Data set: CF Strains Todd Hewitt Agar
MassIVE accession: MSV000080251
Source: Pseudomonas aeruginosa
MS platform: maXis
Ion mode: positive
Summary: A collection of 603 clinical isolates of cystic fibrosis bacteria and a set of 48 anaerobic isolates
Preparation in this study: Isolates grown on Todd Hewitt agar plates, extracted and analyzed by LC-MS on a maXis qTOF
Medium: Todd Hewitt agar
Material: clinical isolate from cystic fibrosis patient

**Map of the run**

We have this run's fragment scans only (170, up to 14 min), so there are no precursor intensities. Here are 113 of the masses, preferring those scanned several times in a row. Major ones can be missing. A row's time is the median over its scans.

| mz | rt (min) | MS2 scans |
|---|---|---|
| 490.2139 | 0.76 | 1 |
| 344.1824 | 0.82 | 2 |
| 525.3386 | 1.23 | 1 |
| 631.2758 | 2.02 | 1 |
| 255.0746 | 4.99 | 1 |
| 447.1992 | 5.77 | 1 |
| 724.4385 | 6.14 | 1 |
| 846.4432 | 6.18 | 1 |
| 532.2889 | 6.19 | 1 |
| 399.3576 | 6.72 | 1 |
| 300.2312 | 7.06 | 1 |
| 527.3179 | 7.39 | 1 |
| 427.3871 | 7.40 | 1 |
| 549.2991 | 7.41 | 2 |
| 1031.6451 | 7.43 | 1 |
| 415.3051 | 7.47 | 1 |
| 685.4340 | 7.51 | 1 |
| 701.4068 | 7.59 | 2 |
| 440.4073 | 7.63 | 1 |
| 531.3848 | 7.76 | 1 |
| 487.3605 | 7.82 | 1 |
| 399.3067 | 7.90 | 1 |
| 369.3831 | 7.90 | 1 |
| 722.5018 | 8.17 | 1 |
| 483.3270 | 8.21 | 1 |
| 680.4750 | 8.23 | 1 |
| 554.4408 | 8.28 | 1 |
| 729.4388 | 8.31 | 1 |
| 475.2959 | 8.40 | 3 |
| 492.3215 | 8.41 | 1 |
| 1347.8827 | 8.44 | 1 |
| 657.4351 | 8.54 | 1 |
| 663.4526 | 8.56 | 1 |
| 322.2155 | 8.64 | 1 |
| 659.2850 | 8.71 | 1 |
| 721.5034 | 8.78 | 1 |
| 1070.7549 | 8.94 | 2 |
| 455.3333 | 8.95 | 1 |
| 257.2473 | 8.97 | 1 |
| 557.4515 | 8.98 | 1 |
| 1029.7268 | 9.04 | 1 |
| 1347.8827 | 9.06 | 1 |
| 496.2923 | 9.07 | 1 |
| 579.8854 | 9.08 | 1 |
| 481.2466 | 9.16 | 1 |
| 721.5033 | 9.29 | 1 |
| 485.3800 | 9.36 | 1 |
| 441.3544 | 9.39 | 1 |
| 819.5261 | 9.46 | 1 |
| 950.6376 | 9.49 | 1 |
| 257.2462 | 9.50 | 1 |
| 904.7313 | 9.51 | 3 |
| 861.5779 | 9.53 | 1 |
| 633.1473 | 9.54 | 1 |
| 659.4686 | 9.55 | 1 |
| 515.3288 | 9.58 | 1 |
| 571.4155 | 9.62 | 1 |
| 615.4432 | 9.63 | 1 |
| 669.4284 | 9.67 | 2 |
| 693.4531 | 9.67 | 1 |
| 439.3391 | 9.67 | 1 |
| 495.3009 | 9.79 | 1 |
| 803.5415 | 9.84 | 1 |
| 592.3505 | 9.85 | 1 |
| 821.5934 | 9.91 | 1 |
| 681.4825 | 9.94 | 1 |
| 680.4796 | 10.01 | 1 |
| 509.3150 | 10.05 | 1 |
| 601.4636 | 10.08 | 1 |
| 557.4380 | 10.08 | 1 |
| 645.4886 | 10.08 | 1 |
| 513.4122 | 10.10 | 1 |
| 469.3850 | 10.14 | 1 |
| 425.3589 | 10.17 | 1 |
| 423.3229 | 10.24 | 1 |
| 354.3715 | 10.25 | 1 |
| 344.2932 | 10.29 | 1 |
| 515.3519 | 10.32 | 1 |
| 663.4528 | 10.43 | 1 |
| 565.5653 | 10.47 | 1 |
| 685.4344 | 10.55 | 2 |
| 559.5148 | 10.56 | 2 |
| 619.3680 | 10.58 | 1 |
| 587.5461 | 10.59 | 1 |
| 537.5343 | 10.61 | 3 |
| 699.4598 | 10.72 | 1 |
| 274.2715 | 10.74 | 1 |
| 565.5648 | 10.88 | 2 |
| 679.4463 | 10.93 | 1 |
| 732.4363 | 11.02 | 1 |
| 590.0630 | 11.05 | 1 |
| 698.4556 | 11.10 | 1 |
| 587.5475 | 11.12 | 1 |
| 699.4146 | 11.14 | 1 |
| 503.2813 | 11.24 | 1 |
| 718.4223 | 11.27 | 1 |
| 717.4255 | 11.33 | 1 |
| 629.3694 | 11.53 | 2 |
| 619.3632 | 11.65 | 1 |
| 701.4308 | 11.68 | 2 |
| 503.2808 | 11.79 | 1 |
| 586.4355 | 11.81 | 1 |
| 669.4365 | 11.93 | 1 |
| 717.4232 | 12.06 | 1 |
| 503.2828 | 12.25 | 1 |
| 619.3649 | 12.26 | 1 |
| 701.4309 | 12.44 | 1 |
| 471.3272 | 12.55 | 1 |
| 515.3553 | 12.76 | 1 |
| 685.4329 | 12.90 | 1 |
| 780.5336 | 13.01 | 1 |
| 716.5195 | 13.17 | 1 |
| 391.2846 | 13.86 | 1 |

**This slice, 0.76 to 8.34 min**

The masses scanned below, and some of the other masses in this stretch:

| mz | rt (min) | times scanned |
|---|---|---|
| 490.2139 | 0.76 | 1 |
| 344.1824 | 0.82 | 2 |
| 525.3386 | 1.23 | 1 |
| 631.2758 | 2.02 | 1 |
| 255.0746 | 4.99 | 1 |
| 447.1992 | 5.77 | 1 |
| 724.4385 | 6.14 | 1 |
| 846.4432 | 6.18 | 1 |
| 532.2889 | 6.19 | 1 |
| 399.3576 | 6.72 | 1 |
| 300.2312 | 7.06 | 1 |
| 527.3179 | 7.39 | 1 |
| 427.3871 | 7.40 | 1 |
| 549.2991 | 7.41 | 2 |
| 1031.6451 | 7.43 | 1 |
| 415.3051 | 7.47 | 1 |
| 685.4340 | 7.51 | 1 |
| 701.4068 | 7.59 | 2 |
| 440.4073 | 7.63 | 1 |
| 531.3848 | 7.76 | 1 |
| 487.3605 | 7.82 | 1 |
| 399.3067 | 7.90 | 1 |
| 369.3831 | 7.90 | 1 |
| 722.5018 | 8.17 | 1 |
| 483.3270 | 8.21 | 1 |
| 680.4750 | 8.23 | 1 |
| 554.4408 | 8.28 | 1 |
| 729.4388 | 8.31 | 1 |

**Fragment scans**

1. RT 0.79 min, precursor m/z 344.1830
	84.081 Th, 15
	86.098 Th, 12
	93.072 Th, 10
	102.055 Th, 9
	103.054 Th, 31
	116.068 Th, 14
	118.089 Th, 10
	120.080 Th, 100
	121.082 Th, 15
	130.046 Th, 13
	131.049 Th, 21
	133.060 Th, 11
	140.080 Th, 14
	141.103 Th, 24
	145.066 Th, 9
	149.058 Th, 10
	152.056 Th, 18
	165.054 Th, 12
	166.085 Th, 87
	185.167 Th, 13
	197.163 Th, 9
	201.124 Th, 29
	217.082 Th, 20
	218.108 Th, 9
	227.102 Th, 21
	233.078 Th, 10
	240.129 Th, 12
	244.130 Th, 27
Ion formula probably C18H27NNaO4+. Confidence 0.58.
Possible structures for C18H27NO4 [M+Na]+ (probability):
  4% 3-hydroxynonanoyl phenylalanine, CCCCCCC(O)CC(=O)NC(Cc1ccccc1)C(=O)O (in silico)
  3% CC(O)CCCCCCC(=O)NC(Cc1ccccc1)C(=O)O (in silico)
  3% CCC(O)CCCCCC(=O)NC(Cc1ccccc1)C(=O)O (in silico)
  3% CCCCC(O)CCCC(=O)NC(Cc1ccccc1)C(=O)O (in silico)
  87% other

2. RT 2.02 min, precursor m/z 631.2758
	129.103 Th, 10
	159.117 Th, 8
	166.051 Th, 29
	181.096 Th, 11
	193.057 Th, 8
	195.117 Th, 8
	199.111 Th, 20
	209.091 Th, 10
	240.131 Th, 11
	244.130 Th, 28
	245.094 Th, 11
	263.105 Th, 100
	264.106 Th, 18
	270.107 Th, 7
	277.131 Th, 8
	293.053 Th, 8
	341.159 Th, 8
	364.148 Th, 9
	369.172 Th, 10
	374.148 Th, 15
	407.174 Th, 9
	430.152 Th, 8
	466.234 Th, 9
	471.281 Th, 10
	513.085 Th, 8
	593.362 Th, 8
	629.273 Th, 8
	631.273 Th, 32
Low-mass fragments fit 159.117 C12H15+, 129.103 C6H13N2O+.

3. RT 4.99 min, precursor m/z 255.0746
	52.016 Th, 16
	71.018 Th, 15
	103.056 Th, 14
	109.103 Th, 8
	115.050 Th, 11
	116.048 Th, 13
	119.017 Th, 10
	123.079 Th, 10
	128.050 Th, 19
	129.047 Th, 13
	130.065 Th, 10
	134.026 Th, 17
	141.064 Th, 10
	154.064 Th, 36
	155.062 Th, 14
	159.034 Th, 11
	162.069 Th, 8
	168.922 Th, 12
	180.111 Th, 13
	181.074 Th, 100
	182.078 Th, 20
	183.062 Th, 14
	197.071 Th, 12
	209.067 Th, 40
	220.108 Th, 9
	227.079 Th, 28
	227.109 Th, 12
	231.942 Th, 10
Ion formula probably C14H11N2O3+. This scan alone may not settle the call.

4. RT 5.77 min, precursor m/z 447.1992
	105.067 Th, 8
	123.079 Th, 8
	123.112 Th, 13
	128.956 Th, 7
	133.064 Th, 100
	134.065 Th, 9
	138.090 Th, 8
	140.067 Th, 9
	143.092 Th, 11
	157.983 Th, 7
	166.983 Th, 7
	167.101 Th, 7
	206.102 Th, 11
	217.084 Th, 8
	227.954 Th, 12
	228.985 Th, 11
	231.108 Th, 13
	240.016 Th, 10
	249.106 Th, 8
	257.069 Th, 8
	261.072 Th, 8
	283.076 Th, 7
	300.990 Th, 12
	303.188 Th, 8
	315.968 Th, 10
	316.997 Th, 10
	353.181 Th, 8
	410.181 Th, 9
Ion formula probably C24H31O8+. This scan alone may not settle the call. Some main peaks are unassigned, so the spectrum may be mixed.

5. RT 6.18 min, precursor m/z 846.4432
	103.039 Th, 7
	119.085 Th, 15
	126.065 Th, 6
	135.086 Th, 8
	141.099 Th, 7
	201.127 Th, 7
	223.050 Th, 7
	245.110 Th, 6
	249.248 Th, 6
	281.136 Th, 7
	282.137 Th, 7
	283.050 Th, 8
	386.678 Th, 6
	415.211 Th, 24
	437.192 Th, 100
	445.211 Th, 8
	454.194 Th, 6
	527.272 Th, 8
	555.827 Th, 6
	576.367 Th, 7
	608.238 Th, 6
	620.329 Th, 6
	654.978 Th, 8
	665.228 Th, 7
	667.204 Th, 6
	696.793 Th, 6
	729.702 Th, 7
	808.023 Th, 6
Ion formula probably C48H64NO12+. This ion alone may not settle the call. Confidence 0.69.

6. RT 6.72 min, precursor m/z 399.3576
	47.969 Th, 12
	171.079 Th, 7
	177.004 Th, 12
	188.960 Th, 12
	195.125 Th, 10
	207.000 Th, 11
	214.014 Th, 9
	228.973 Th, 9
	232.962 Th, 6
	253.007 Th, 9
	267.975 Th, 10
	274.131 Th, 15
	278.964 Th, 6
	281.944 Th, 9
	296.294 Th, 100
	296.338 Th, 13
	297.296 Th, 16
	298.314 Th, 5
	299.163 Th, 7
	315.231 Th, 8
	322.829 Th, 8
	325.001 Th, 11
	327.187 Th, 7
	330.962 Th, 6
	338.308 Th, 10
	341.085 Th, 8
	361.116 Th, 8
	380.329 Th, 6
C23H47N2O3+; most likely C23H46N2O3 as [M+H]+. No structure assigned.

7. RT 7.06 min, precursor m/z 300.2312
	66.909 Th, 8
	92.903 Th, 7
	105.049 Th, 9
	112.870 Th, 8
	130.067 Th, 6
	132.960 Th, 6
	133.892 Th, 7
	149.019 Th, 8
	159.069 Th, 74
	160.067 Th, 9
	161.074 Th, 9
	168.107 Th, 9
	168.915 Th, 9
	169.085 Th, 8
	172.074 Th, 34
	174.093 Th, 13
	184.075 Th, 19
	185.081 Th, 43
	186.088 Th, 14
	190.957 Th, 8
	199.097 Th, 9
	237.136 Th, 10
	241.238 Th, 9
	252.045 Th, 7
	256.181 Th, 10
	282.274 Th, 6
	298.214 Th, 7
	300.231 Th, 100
Ion formula C20H30NO+; adduct and structure open. This scan alone may not settle the call.

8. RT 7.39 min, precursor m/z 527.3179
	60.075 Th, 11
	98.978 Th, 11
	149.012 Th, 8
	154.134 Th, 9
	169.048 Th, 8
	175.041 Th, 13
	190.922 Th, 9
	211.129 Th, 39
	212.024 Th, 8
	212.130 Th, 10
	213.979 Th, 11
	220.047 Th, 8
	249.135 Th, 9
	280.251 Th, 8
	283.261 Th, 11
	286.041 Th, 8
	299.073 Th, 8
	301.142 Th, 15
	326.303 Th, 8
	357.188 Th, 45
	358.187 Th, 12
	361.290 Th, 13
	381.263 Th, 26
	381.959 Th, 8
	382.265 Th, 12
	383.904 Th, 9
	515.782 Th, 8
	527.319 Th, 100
Ion formula C26H48NaO9+; adduct and structure open. This scan alone may not settle the call.

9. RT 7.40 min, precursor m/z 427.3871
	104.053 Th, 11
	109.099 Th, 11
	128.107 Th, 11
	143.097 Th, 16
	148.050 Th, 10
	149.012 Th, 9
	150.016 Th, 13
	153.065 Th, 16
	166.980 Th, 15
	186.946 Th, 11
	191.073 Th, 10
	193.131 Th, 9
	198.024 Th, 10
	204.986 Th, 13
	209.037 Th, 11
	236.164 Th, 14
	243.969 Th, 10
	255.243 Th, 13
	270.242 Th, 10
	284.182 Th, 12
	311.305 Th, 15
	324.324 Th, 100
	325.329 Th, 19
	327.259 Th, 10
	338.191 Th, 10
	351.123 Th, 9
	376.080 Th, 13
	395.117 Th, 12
Ion formula C25H51N2O3+; adduct and structure open. This scan alone may not settle the call. Some main peaks are unassigned, so the spectrum may be mixed.

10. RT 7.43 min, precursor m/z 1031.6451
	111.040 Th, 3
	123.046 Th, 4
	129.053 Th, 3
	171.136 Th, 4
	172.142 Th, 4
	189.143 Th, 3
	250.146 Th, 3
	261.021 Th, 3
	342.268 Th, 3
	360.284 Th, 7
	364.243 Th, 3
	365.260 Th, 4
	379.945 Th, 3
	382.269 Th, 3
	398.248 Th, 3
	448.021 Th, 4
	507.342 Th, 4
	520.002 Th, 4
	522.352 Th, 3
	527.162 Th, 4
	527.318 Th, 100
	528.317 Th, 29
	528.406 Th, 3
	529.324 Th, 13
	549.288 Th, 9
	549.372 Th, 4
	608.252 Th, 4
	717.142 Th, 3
Ion formula probably C52H96NaO18+. This scan alone may not settle the call. Some main peaks are unassigned, so the spectrum may be mixed.

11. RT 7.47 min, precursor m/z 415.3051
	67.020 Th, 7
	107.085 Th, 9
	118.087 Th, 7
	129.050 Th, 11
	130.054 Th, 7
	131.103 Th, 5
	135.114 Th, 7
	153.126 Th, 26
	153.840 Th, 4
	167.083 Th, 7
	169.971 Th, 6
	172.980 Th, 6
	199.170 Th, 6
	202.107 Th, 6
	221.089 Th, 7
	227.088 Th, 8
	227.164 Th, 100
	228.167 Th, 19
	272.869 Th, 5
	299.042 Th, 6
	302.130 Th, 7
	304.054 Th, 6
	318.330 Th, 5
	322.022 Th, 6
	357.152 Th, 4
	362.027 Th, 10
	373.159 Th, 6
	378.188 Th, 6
Peaks explained: 227.164 C13H23O3+, 153.126 C10H17O+, 107.085 C8H11+. Ion formula probably C23H43O6+. Confidence 0.81.

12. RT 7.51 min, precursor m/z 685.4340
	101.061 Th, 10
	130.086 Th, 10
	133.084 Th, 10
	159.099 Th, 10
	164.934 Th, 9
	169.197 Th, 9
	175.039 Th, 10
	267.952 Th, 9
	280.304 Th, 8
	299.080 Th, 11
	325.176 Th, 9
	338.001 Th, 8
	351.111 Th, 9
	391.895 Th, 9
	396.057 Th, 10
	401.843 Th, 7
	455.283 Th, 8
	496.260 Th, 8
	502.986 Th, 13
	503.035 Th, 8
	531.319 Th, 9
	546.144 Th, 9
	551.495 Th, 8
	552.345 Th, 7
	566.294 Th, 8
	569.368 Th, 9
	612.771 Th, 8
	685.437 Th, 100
Ion formula C42H63NaO4P+; adduct and structure open. This ion alone may not settle the call.

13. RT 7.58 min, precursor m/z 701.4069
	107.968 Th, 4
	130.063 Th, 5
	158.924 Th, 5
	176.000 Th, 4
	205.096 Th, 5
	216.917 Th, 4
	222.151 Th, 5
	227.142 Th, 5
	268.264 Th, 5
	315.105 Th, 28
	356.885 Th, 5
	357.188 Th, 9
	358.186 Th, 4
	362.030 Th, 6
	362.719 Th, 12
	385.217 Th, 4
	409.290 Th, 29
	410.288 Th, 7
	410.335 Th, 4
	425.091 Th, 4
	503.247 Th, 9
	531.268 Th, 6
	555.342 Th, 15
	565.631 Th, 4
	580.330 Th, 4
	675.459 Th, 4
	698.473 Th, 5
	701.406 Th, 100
Ion formula probably C34H62NaO13+.

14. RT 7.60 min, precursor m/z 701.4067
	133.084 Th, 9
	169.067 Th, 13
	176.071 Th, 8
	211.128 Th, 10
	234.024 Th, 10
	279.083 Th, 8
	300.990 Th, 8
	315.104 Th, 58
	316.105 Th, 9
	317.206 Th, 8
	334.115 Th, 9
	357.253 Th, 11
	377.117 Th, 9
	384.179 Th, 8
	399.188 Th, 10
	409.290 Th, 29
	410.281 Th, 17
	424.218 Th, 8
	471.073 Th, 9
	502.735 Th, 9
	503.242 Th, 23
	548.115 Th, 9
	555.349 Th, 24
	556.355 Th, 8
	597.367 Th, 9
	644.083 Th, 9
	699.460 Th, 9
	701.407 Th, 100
Fragments: 503.242 C22H40NaO11+, 409.290 C22H42NaO5+, 399.188 C16H31O11+, 317.206 C18H30NaO3+, 315.104 C12H20NaO8+, 211.128 C10H20NaO3+. Ion formula probably C34H62NaO13+.

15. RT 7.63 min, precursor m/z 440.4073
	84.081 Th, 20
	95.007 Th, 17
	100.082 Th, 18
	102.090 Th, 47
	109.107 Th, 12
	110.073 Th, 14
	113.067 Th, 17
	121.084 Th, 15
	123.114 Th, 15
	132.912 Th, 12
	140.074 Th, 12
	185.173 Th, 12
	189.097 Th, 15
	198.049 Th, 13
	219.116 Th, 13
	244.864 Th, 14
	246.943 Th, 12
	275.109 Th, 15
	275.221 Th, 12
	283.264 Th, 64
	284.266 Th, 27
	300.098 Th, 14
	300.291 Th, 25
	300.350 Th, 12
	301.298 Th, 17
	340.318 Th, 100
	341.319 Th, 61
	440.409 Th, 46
Ion formula probably C27H54NO3+. This scan alone may not settle the call. Confidence 0.65.

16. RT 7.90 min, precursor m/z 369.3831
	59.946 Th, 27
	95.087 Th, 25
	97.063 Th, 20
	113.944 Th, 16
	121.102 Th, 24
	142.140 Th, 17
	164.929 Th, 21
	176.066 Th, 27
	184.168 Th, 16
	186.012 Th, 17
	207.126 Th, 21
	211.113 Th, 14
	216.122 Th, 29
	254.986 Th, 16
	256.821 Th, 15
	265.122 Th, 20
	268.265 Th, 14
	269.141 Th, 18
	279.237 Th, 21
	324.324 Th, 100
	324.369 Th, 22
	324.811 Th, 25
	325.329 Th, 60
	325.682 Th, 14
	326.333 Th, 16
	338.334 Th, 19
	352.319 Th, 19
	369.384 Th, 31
Assigned product ions: 324.324 C21H42NO+, 184.168 C11H22NO+, 121.102 C9H13+. Ion formula probably C23H49N2O+. Some main peaks are unassigned, so the spectrum may be mixed.

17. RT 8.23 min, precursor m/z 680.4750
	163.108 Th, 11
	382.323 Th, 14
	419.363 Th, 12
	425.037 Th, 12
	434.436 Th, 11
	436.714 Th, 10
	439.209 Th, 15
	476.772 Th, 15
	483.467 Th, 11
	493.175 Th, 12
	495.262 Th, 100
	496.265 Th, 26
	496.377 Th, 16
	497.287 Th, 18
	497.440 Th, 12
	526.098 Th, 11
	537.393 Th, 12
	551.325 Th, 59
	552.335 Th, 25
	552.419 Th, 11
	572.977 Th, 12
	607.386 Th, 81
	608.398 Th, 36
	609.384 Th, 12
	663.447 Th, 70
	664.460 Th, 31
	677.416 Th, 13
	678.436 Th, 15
Tentatively Tris(2,4-di-tert-butylphenyl)phosphate, CC(C)(C)c1ccc(OP(=O)(Oc2ccc(C(C)(C)C)cc2C(C)(C)C)Oc2ccc(C(C)(C)C)cc2C(C)(C)C)c(C(C)(C)C)c1 (C42H63O4P, [M+NH4]+). This scan alone may not settle the call. Confidence 0.62.
Possible structures for C42H63O4P [M+NH4]+ (probability):
  62% Tris(2,4-di-tert-butylphenyl)phosphate, CC(C)(C)c1ccc(OP(=O)(Oc2ccc(C(C)(C)C)cc2C(C)(C)C)Oc2ccc(C(C)(C)C)cc2C(C)(C)C)c(C(C)(C)C)c1
  38% other

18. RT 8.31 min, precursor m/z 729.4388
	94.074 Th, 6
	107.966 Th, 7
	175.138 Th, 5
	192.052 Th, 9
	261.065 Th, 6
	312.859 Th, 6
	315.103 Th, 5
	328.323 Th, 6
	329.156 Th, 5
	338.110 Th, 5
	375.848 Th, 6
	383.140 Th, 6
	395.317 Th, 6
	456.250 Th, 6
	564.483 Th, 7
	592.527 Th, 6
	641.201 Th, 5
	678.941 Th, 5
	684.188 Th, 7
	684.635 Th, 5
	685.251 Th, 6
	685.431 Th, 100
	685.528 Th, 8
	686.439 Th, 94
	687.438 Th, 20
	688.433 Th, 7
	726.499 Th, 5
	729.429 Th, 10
Ion formula probably C36H66NaO13+. This scan alone may not settle the call. Some main peaks are unassigned, so the spectrum may be mixed.

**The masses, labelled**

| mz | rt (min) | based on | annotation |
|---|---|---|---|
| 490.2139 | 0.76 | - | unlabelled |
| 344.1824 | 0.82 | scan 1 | tentatively C18H27NNaO4+ |
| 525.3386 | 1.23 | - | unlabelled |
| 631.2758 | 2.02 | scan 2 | unlabelled |
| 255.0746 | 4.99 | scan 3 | tentatively C14H11N2O3+ |
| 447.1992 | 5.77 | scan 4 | tentatively C24H31O8+ (the spectrum may be mixed) |
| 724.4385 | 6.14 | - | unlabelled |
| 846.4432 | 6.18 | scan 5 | tentatively C48H64NO12+ |
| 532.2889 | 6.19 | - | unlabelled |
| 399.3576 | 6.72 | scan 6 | probably C23H46N2O3 [M+H]+ |
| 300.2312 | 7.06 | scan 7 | probably C20H30NO+ |
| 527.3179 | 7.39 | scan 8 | probably C26H48NaO9+ |
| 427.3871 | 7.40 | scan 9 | probably C25H51N2O3+ (the spectrum may be mixed) |
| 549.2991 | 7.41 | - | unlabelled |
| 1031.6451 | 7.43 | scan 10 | tentatively C52H96NaO18+ (the spectrum may be mixed) |
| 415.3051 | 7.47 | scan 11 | tentatively C23H43O6+ |
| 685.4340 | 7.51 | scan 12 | probably C42H63NaO4P+ |
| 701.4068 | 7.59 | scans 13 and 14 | tentatively C34H62NaO13+ |
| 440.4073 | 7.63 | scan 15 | tentatively C27H54NO3+ |
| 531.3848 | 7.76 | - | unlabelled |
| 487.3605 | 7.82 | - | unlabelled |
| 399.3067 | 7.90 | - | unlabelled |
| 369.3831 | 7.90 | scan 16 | tentatively C23H49N2O+ (the spectrum may be mixed) |
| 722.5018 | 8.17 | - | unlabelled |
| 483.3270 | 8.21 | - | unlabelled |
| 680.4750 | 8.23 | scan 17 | tentatively Tris(2,4-di-tert-butylphenyl)phosphate, C42H63O4P [M+NH4]+, usually a lab contaminant |
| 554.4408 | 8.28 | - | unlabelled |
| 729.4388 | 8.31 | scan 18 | tentatively C36H66NaO13+ (the spectrum may be mixed) |